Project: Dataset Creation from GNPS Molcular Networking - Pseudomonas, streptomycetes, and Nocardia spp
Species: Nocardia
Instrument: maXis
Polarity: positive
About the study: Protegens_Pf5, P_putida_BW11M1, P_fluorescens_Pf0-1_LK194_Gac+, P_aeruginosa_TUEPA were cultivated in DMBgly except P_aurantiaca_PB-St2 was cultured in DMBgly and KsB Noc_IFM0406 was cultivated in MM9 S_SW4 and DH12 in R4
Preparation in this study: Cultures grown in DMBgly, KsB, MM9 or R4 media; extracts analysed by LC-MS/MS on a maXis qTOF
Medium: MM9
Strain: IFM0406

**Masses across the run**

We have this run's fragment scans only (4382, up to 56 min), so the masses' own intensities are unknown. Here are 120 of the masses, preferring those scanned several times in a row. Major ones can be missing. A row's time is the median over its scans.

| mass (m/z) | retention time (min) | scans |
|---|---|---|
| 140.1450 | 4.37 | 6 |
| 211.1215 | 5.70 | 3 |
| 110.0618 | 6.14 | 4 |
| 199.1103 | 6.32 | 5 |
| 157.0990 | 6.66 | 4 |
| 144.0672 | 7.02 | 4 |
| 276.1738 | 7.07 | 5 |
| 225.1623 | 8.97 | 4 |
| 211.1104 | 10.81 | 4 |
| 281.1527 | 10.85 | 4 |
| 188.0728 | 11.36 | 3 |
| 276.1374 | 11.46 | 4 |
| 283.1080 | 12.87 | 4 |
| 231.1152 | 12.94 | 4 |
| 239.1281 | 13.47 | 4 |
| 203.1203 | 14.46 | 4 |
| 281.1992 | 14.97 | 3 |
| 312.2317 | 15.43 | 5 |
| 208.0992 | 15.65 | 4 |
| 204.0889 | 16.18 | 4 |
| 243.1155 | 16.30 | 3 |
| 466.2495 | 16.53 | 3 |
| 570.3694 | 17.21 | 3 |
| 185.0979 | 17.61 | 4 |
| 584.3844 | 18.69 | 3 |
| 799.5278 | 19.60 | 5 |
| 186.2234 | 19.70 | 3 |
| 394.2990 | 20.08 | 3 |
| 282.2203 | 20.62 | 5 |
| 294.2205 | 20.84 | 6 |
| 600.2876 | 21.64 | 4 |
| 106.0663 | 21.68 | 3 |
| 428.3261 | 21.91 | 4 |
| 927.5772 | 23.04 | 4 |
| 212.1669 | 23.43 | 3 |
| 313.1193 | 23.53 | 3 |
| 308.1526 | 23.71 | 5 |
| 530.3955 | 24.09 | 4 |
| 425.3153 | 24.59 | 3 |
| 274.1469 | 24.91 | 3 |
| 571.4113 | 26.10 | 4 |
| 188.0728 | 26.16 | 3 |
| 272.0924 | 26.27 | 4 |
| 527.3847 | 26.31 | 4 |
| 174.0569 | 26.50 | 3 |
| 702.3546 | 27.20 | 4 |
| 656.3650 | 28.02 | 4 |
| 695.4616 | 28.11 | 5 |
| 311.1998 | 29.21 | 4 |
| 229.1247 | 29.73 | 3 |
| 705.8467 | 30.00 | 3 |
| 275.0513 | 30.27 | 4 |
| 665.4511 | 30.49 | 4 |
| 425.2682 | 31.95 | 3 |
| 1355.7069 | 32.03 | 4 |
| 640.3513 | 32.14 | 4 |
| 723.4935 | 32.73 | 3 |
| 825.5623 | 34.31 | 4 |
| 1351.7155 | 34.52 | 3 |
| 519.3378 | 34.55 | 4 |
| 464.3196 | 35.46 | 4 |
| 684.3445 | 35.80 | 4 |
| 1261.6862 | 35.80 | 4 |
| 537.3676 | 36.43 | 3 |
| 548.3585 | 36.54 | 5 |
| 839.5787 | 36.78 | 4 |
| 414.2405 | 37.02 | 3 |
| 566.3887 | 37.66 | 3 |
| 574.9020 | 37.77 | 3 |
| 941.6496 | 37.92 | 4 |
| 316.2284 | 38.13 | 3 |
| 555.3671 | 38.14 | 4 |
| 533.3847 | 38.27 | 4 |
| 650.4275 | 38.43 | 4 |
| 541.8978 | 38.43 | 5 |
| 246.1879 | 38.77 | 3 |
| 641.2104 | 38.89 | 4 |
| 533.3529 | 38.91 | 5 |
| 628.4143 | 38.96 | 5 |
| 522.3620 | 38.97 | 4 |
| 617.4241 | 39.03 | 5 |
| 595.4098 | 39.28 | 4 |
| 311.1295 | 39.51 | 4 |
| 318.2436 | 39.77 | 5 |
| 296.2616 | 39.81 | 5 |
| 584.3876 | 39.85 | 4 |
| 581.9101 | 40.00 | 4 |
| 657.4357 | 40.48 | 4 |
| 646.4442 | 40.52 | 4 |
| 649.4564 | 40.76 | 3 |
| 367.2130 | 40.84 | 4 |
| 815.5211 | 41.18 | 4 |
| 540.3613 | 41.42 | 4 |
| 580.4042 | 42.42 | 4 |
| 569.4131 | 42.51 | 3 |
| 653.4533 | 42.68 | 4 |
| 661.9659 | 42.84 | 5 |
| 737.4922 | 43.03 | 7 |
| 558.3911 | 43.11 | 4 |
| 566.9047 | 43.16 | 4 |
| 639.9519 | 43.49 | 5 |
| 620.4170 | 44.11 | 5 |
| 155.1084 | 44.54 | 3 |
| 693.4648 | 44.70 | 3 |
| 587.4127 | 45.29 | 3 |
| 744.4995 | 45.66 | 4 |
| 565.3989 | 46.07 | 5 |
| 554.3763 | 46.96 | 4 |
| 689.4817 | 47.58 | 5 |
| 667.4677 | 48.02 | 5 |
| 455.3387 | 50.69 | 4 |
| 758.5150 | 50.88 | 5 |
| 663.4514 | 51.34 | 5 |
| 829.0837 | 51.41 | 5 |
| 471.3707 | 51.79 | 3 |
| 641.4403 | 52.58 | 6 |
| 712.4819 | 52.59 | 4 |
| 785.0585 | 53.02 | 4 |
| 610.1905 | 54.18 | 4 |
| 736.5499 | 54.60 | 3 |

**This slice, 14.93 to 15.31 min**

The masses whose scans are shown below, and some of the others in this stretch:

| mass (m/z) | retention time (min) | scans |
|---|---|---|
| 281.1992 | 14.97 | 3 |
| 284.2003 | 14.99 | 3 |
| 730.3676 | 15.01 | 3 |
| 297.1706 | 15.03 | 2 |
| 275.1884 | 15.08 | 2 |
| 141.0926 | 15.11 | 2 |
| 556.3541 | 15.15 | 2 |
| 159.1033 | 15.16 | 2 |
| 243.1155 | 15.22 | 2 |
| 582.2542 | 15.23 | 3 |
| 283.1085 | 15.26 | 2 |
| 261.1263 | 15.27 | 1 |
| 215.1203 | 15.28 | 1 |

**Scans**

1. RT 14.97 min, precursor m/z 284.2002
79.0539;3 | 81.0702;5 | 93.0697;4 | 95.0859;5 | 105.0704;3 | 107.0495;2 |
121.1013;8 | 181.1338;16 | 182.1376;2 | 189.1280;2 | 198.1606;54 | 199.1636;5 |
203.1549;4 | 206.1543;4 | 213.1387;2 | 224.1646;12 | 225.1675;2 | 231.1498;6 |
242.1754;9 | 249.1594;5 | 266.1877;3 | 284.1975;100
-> Best ion formula, uncertain: C14H26N3O3+. Estimated probability 0.65.
Annotated peaks: 284.1975: C14H26N3O3+ precursor; 266.1877: C14H24N3O2+ (H2O lost); 249.1594: C14H21N2O2+ (H2O + NH3 lost); 242.1754: C13H24NO3+ (CH2N2 lost); 231.1498: C14H19N2O+ (2 H2O + NH3 lost); 224.1646: C13H22NO2+ (CH4N2O lost); 213.1387: C14H17N2+; 206.1543: C13H20NO+ (CH6N2O2 lost); 203.1549: C13H19N2+; 198.1606: C10H20N3O+ (C4H6O2 lost); 181.1338: C10H17N2O+; 121.1013: C9H13+; 107.0495: C7H7O+; 105.0704: C8H9+; 95.0859: C7H11+; 93.0697: C7H9+; 81.0702: C6H9+; 79.0539: C6H7+

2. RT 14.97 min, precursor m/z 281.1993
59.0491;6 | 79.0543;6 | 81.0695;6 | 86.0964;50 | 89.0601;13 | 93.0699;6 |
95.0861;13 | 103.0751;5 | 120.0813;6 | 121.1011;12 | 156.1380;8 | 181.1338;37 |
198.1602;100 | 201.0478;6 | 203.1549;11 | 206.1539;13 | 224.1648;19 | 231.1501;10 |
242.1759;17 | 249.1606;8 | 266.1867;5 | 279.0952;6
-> By mass alone: 121.1011 C9H13+, 120.0813 C8H10N+, 95.0861 C7H11+, 93.0699 C7H9+, 89.0601 C4H9O2+, 86.0964 C5H12N+, 81.0695 C6H9+, 79.0543 C6H7+, 59.0491 C3H7O+. Candidate ion formulas, none certain: C14H25N4O2+ 0.21.

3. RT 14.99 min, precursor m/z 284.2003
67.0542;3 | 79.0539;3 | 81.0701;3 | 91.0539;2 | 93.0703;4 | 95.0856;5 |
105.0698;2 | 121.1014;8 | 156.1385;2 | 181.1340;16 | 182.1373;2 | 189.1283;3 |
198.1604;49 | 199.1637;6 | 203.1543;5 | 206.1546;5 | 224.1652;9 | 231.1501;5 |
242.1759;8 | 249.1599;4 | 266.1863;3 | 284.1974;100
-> Best ion formula, uncertain: C14H26N3O3+. Estimated probability 0.65.
Annotated peaks: 284.1974: C14H26N3O3+ precursor; 266.1863: C14H24N3O2+ (H2O lost); 249.1599: C14H21N2O2+ (H2O + NH3 lost); 242.1759: C13H24NO3+ (CH2N2 lost); 231.1501: C14H19N2O+ (2 H2O + NH3 lost); 224.1652: C13H22NO2+ (CH4N2O lost); 206.1546: C13H20NO+ (CH6N2O2 lost); 203.1543: C13H19N2+; 198.1604: C10H20N3O+ (C4H6O2 lost); 189.1283: C13H17O+; 181.1340: C10H17N2O+; 156.1385: C9H18NO+; 121.1014: C9H13+; 105.0698: C8H9+; 95.0856: C7H11+; 93.0703: C7H9+; 91.0539: C7H7+; 81.0701: C6H9+; 79.0539: C6H7+; 67.0542: C5H7+

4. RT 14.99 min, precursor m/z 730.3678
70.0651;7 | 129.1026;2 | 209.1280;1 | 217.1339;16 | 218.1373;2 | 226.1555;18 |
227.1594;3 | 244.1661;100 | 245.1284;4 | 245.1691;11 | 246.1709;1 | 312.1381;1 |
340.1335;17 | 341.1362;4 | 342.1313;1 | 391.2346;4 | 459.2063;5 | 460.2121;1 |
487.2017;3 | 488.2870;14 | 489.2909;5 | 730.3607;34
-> C35H52N7O8S+; most likely C35H51N7O8S as [M+H]+. No structure assigned. Estimated probability 0.96.
Candidates for C35H51N7O8S [M+H]+, with the chance of each: CSCCC(NC(=O)C1CCC(=O)N1)C(=O)N1CCCC1C(=O)NC(Cc1ccccc1)C(=O)N1CCCC1C(=O)NC(CCCCN)C(=O)O (in silico) 0.23; other 0.77
Annotated peaks: 730.3607: C35H52N7O8S+ precursor; 245.1284: C14H17N2O2+; 244.1661: C11H22N3O3+; 226.1555: C11H20N3O2+; 217.1339: C13H17N2O+; 70.0651: C4H8N+

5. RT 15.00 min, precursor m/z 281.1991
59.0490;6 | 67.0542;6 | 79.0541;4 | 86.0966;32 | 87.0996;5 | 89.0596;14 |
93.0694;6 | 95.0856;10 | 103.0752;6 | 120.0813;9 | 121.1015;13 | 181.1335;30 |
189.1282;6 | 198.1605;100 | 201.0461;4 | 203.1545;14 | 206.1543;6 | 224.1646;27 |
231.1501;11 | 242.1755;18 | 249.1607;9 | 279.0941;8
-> By mass alone: 121.1015 C9H13+, 120.0813 C8H10N+, 95.0856 C7H11+, 93.0694 C7H9+, 89.0596 C4H9O2+, 86.0966 C5H12N+, 67.0542 C5H7+, 59.0490 C3H7O+. Candidate ion formulas, none certain: C14H25N4O2+ 0.20.

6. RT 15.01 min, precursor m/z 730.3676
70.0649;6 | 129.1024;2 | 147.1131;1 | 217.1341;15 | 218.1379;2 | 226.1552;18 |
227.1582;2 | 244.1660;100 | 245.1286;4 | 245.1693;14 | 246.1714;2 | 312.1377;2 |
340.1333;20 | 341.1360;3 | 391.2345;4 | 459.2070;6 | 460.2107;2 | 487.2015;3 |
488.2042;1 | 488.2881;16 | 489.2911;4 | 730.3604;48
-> C35H52N7O8S+; most likely C35H51N7O8S as [M+H]+. No structure assigned. Estimated probability 0.96.
Candidates for C35H51N7O8S [M+H]+, with the chance of each: CSCCC(NC(=O)C1CCC(=O)N1)C(=O)N1CCCC1C(=O)NC(Cc1ccccc1)C(=O)N1CCCC1C(=O)NC(CCCCN)C(=O)O (in silico) 0.23; other 0.77
Annotated peaks: 730.3604: C35H52N7O8S+ precursor; 245.1286: C14H17N2O2+; 244.1660: C11H22N3O3+; 226.1552: C11H20N3O2+; 217.1341: C13H17N2O+; 70.0649: C4H8N+

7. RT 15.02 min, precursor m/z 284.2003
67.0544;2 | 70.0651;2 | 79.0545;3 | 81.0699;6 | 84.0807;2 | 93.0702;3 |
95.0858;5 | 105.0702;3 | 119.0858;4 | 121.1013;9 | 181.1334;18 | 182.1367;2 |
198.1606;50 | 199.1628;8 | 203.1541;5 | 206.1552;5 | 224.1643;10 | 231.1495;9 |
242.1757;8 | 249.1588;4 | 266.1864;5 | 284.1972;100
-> Best ion formula, uncertain: C14H26N3O3+. Estimated probability 0.65.
Annotated peaks: 284.1972: C14H26N3O3+ precursor; 266.1864: C14H24N3O2+ (H2O lost); 249.1588: C14H21N2O2+ (H2O + NH3 lost); 242.1757: C13H24NO3+ (CH2N2 lost); 231.1495: C14H19N2O+ (2 H2O + NH3 lost); 224.1643: C13H22NO2+ (CH4N2O lost); 206.1552: C13H20NO+ (CH6N2O2 lost); 203.1541: C13H19N2+; 198.1606: C10H20N3O+ (C4H6O2 lost); 181.1334: C10H17N2O+; 121.1013: C9H13+; 119.0858: C9H11+; 105.0702: C8H9+; 95.0858: C7H11+; 93.0702: C7H9+; 84.0807: C5H10N+; 81.0699: C6H9+; 79.0545: C6H7+; 67.0544: C5H7+

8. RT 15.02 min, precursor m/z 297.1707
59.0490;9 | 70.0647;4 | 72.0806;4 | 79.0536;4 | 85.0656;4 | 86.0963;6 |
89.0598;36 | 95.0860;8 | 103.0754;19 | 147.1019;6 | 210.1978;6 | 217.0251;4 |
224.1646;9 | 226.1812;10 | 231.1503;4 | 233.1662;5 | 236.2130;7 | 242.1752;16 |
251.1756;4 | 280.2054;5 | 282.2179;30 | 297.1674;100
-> By mass alone: 95.0860 C7H11+, 89.0598 C4H9O2+, 86.0963 C5H12N+, 85.0656 C5H9O+, 72.0806 C4H10N+, 70.0647 C4H8N+, 59.0490 C3H7O+.

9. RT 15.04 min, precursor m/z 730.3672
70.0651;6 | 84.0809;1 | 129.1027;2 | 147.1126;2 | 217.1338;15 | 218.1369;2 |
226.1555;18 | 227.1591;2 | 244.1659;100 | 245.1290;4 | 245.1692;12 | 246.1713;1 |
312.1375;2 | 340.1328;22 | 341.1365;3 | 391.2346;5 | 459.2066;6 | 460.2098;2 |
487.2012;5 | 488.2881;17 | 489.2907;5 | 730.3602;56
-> C35H52N7O8S+; most likely C35H51N7O8S as [M+H]+. No structure assigned. Estimated probability 0.96.
Candidates for C35H51N7O8S [M+H]+, with the chance of each: CSCCC(NC(=O)C1CCC(=O)N1)C(=O)N1CCCC1C(=O)NC(Cc1ccccc1)C(=O)N1CCCC1C(=O)NC(CCCCN)C(=O)O (in silico) 0.23; other 0.77
Annotated peaks: 730.3602: C35H52N7O8S+ precursor; 487.2012: C24H31N4O5S+; 245.1290: C14H17N2O2+; 244.1659: C11H22N3O3+; 226.1555: C11H20N3O2+; 217.1338: C13H17N2O+; 70.0651: C4H8N+

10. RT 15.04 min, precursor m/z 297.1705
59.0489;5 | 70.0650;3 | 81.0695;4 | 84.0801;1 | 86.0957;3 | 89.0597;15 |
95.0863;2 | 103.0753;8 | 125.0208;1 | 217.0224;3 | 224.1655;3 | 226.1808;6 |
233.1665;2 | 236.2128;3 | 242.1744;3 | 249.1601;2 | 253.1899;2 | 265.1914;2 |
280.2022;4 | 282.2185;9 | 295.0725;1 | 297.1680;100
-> By mass alone: 95.0863 C7H11+, 89.0597 C4H9O2+, 86.0957 C5H12N+, 84.0801 C5H10N+, 81.0695 C6H9+, 70.0650 C4H8N+, 59.0489 C3H7O+.

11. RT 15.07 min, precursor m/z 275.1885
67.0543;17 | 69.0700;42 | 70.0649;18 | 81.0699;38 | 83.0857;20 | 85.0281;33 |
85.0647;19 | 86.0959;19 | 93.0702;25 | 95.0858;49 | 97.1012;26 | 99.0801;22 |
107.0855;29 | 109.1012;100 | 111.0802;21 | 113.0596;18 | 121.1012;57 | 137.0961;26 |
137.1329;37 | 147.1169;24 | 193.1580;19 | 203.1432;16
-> By mass alone: 137.1329 C10H17+, 109.1012 C8H13+, 97.1012 C7H13+, 95.0858 C7H11+, 86.0959 C5H12N+, 83.0857 C6H11+, 81.0699 C6H9+, 70.0649 C4H8N+, 69.0700 C5H9+, 67.0543 C5H7+.

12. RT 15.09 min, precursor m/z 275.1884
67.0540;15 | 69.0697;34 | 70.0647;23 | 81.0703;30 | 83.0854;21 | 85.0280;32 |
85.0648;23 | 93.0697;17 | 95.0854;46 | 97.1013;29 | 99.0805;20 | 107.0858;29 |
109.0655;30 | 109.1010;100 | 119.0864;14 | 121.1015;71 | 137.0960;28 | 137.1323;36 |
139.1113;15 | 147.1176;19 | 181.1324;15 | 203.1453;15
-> By mass alone: 137.1323 C10H17+, 109.1010 C8H13+, 97.1013 C7H13+, 95.0854 C7H11+, 83.0854 C6H11+, 81.0703 C6H9+, 70.0647 C4H8N+, 69.0697 C5H9+, 67.0540 C5H7+.

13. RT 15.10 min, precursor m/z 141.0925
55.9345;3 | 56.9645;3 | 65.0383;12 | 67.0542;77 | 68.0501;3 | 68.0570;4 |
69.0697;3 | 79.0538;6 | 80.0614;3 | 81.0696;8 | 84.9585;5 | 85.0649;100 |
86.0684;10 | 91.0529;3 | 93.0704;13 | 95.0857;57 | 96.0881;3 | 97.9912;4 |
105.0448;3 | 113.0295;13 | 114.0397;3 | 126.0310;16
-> C8H13O2+; most likely C8H12O2 as [M+H]+. No structure assigned. Estimated probability 0.83.
Annotated peaks: 95.0857: C7H11+ (CH2O2 lost); 93.0704: C7H9+ (CH4O2 lost); 85.0649: C5H9O+ (C3H4O lost); 81.0696: C6H9+ (C2H4O2 lost); 79.0538: C6H7+ (C2H6O2 lost); 67.0542: C5H7+ (C3H6O2 lost); 65.0383: C5H5+ (C3H8O2 lost)

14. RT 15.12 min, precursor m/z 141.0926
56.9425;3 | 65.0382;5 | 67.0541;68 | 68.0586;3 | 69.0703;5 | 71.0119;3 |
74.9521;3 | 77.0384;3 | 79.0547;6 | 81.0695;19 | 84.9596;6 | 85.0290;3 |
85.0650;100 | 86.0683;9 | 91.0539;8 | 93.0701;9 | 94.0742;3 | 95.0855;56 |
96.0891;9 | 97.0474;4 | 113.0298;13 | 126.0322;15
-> C8H13O2+; most likely C8H12O2 as [M+H]+. No structure assigned. Estimated probability 0.83.
Annotated peaks: 95.0855: C7H11+ (CH2O2 lost); 93.0701: C7H9+ (CH4O2 lost); 91.0539: C7H7+; 85.0650: C5H9O+ (C3H4O lost); 81.0695: C6H9+ (C2H4O2 lost); 79.0547: C6H7+ (C2H6O2 lost); 69.0703: C5H9+ (C3H4O2 lost); 67.0541: C5H7+ (C3H6O2 lost); 65.0382: C5H5+ (C3H8O2 lost)

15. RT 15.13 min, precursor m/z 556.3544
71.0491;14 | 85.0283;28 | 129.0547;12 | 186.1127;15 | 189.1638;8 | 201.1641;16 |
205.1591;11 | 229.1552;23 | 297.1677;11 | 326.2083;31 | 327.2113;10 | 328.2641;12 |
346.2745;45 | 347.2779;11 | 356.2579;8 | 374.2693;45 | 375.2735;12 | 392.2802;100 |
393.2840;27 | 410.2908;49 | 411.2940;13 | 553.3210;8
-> C29H50NO9+; most likely C29H49NO9 as [M+H]+. No structure assigned. Estimated probability 0.98.
Annotated peaks: 410.2908: C23H40NO5+; 392.2802: C23H38NO4+; 374.2693: C23H36NO3+; 346.2745: C22H36NO2+; 328.2641: C22H34NO+; 326.2083: C18H30O5+•; 297.1677: C16H25O5+; 205.1591: C14H21O+; 201.1641: C15H21+; 189.1638: C14H21+; 186.1127: C9H16NO3+; 129.0547: C6H9O3+; 85.0283: C4H5O2+; 71.0491: C4H7O+

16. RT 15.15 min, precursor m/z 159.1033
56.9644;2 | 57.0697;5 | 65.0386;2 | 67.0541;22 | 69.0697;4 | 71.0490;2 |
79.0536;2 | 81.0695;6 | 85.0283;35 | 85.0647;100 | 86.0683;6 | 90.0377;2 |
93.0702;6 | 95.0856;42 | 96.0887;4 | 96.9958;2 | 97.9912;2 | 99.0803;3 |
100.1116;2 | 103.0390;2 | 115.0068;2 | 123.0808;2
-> C8H15O3+; most likely C8H14O3 as [M+H]+. No structure assigned. Estimated probability 0.92.
Annotated peaks: 95.0856: C7H11+ (CH2O2 + H2O lost); 93.0702: C7H9+; 85.0647: C5H9O+ (C3H6O2 lost); 85.0283: C4H5O2+ (C4H10O lost); 81.0695: C6H9+ (C2H6O3 lost); 69.0697: C5H9+ (C3H6O3 lost); 67.0541: C5H7+ (C3H8O3 lost); 57.0697: C4H9+

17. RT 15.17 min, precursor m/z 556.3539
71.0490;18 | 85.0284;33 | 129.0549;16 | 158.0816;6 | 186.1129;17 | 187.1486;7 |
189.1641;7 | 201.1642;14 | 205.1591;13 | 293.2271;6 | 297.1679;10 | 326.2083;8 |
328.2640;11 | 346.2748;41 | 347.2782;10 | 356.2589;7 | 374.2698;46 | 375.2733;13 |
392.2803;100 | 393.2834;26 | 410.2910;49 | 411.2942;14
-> C29H50NO9+; most likely C29H49NO9 as [M+H]+. No structure assigned. Estimated probability 0.98.
Annotated peaks: 410.2910: C23H40NO5+; 392.2803: C23H38NO4+; 374.2698: C23H36NO3+; 346.2748: C22H36NO2+; 328.2640: C22H34NO+; 297.1679: C16H25O5+; 293.2271: C22H29+; 205.1591: C14H21O+; 201.1642: C15H21+; 189.1641: C14H21+; 187.1486: C14H19+; 186.1129: C9H16NO3+; 158.0816: C7H12NO3+; 129.0549: C6H9O3+; 85.0284: C4H5O2+; 71.0490: C4H7O+

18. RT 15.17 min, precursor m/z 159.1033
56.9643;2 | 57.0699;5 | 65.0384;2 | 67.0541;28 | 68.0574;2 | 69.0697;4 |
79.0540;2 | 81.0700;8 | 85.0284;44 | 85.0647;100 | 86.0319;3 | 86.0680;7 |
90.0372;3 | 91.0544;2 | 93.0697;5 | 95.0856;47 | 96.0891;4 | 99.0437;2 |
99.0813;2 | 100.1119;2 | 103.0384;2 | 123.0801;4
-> C8H15O3+; most likely C8H14O3 as [M+H]+. No structure assigned. Estimated probability 0.92.
Annotated peaks: 123.0801: C8H11O+ (2 H2O lost); 95.0856: C7H11+ (CH2O2 + H2O lost); 93.0697: C7H9+; 85.0647: C5H9O+ (C3H6O2 lost); 85.0284: C4H5O2+ (C4H10O lost); 81.0700: C6H9+ (C2H6O3 lost); 67.0541: C5H7+ (C3H8O3 lost); 57.0699: C4H9+

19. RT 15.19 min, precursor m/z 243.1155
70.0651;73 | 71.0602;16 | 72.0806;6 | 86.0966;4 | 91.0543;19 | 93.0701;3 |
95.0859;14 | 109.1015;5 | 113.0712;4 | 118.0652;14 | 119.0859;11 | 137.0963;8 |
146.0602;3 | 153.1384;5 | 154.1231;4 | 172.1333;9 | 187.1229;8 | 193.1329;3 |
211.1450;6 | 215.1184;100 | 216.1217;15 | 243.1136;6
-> C14H15N2O2+; most likely C14H14N2O2 as [M+H]+. No structure assigned. Estimated probability 0.80. Likely class: Carboxylic acids and derivatives.
Candidates, with the chance of each: O=C1NC(=Cc2ccccc2)C(=O)N2CCCC12 as [M+H]+ 0.41; cyclo(-L-Phe-D-6-Hyp), O=C1C(Cc2ccccc2)N=C(O)C2(O)CCCN12 as [M+H-H2O]+ 0.10; O=C1NC(C(O)c2ccccc2)C(=O)N2CCCC12 as [M+H-H2O]+ 0.06; Penicillatide B, O=C1NC(O)(Cc2ccccc2)C(=O)N2CCCC12 as [M+H-H2O]+ 0.04; other 0.39
Annotated peaks: 243.1136: C14H15N2O2+ precursor; 215.1184: C13H15N2O+ (CO lost); 187.1229: C12H15N2+ (C2O2 lost); 119.0859: C9H11+; 118.0652: C8H8N+; 113.0712: C5H9N2O+; 95.0859: C7H11+; 91.0543: C7H7+; 72.0806: C4H10N+; 71.0602: C3H7N2+; 70.0651: C4H8N+

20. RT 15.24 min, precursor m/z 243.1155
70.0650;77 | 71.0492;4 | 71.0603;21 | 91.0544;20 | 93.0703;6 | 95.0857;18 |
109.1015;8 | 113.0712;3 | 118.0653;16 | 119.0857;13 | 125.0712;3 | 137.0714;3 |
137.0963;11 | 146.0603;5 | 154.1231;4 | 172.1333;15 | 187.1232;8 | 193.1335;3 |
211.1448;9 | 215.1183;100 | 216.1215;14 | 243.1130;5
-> C14H15N2O2+; most likely C14H14N2O2 as [M+H]+. No structure assigned. Estimated probability 0.80. Likely class: Carboxylic acids and derivatives.
Candidates, with the chance of each: O=C1NC(=Cc2ccccc2)C(=O)N2CCCC12 as [M+H]+ 0.41; cyclo(-L-Phe-D-6-Hyp), O=C1C(Cc2ccccc2)N=C(O)C2(O)CCCN12 as [M+H-H2O]+ 0.10; O=C1NC(C(O)c2ccccc2)C(=O)N2CCCC12 as [M+H-H2O]+ 0.06; Penicillatide B, O=C1NC(O)(Cc2ccccc2)C(=O)N2CCCC12 as [M+H-H2O]+ 0.04; other 0.39
Annotated peaks: 243.1130: C14H15N2O2+ precursor; 215.1183: C13H15N2O+ (CO lost); 187.1232: C12H15N2+ (C2O2 lost); 146.0603: C9H8NO+ (C5H7NO lost); 119.0857: C9H11+; 118.0653: C8H8N+; 95.0857: C7H11+; 93.0703: C7H9+; 91.0544: C7H7+; 71.0603: C3H7N2+; 70.0650: C4H8N+

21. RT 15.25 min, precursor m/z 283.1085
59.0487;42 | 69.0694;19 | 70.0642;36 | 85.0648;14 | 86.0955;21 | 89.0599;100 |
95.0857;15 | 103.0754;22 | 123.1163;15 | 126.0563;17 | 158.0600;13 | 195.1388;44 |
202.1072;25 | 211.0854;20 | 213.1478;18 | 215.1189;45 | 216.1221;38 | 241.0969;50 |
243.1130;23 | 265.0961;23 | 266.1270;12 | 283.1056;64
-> Best ion formula, uncertain: C16H15N2O3+. This scan alone may not settle the call. Estimated probability 0.87.
Annotated peaks: 283.1056: C16H15N2O3+ precursor; 265.0961: C16H13N2O2+ (H2O lost); 241.0969: C14H13N2O2+ (C2H2O lost); 211.0854: C13H11N2O+ (C3H4O2 lost); 158.0600: C10H8NO+; 85.0648: C5H9O+; 70.0642: C4H8N+; 69.0694: C5H9+; 59.0487: C3H7O+

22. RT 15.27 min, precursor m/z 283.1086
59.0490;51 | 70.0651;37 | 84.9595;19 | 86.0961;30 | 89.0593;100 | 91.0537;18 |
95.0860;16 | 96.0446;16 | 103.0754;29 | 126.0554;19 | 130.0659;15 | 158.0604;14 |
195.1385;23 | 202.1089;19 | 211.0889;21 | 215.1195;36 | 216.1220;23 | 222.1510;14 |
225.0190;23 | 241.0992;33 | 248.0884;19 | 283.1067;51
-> Best ion formula, uncertain: C16H15N2O3+. This scan alone may not settle the call. Estimated probability 0.82.
Annotated peaks: 283.1067: C16H15N2O3+ precursor; 158.0604: C10H8NO+; 130.0659: C9H8N+; 126.0554: C6H8NO2+; 96.0446: C5H6NO+; 91.0537: C7H7+; 70.0651: C4H8N+; 59.0490: C3H7O+

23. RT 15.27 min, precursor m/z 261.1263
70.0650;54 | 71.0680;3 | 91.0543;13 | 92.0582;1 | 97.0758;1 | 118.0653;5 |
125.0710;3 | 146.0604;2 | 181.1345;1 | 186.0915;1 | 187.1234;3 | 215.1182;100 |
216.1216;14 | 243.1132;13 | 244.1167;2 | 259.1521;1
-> C14H17N2O3+; most likely C14H16N2O3 as [M+H]+. No structure assigned. Estimated probability 0.99.
Candidates for C14H16N2O3 [M+H]+, with the chance of each: O=C1NC(C(O)c2ccccc2)C(=O)N2CCCC12 0.31; Penicillatide B, O=C1NC(O)(Cc2ccccc2)C(=O)N2CCCC12 0.23; cyclo(-L-Phe-D-6-Hyp), O=C1C(Cc2ccccc2)N=C(O)C2(O)CCCN12 0.10; other 0.36
Annotated peaks: 243.1132: C14H15N2O2+ (H2O lost); 215.1182: C13H15N2O+ (CH2O2 lost); 118.0653: C8H8N+; 91.0543: C7H7+; 70.0650: C4H8N+

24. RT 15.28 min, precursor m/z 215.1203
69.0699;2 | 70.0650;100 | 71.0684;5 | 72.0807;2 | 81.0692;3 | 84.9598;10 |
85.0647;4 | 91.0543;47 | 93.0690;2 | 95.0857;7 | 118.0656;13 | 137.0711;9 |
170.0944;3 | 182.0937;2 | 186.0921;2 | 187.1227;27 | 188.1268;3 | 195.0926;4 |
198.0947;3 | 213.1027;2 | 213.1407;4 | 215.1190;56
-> The ion is C13H15N2O+. Estimated probability 0.99.
Annotated peaks: 215.1190: C13H15N2O+ precursor; 187.1227: C12H15N2+ (CO lost); 137.0711: C7H9N2O+ (C6H6 lost); 118.0656: C8H8N+ (C5H7NO lost); 95.0857: C7H11+; 91.0543: C7H7+; 70.0650: C4H8N+

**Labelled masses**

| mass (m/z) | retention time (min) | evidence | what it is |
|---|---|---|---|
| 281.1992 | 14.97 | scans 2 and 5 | unassigned |
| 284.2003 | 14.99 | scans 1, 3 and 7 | tentatively C14H26N3O3+ |
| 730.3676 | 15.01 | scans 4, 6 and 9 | probably C35H51N7O8S [M+H]+ |
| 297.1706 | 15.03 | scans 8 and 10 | unassigned |
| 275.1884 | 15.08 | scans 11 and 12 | unassigned |
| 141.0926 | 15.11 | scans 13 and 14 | probably C8H12O2 [M+H]+ |
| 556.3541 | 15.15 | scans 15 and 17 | probably C29H49NO9 [M+H]+ |
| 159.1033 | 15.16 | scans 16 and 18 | probably C8H14O3 [M+H]+ |
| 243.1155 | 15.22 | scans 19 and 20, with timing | probably [M+H-H2O]+ of the molecule that gives 261.1263 (C14H16N2O3) |
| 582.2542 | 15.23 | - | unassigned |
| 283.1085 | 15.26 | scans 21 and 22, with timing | tentatively C16H15N2O3+, though it may just be [M+Na]+ of the molecule that gives 261.1263 (C14H16N2O3) |
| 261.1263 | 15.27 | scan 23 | probably C14H16N2O3 [M+H]+ |
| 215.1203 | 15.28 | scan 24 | C13H15N2O+ |

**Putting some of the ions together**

- At 15.27 min, 2 masses probably come from one molecule, C14H16N2O3: 261.1263 [M+H]+ and 243.1155 [M+H-H2O]+.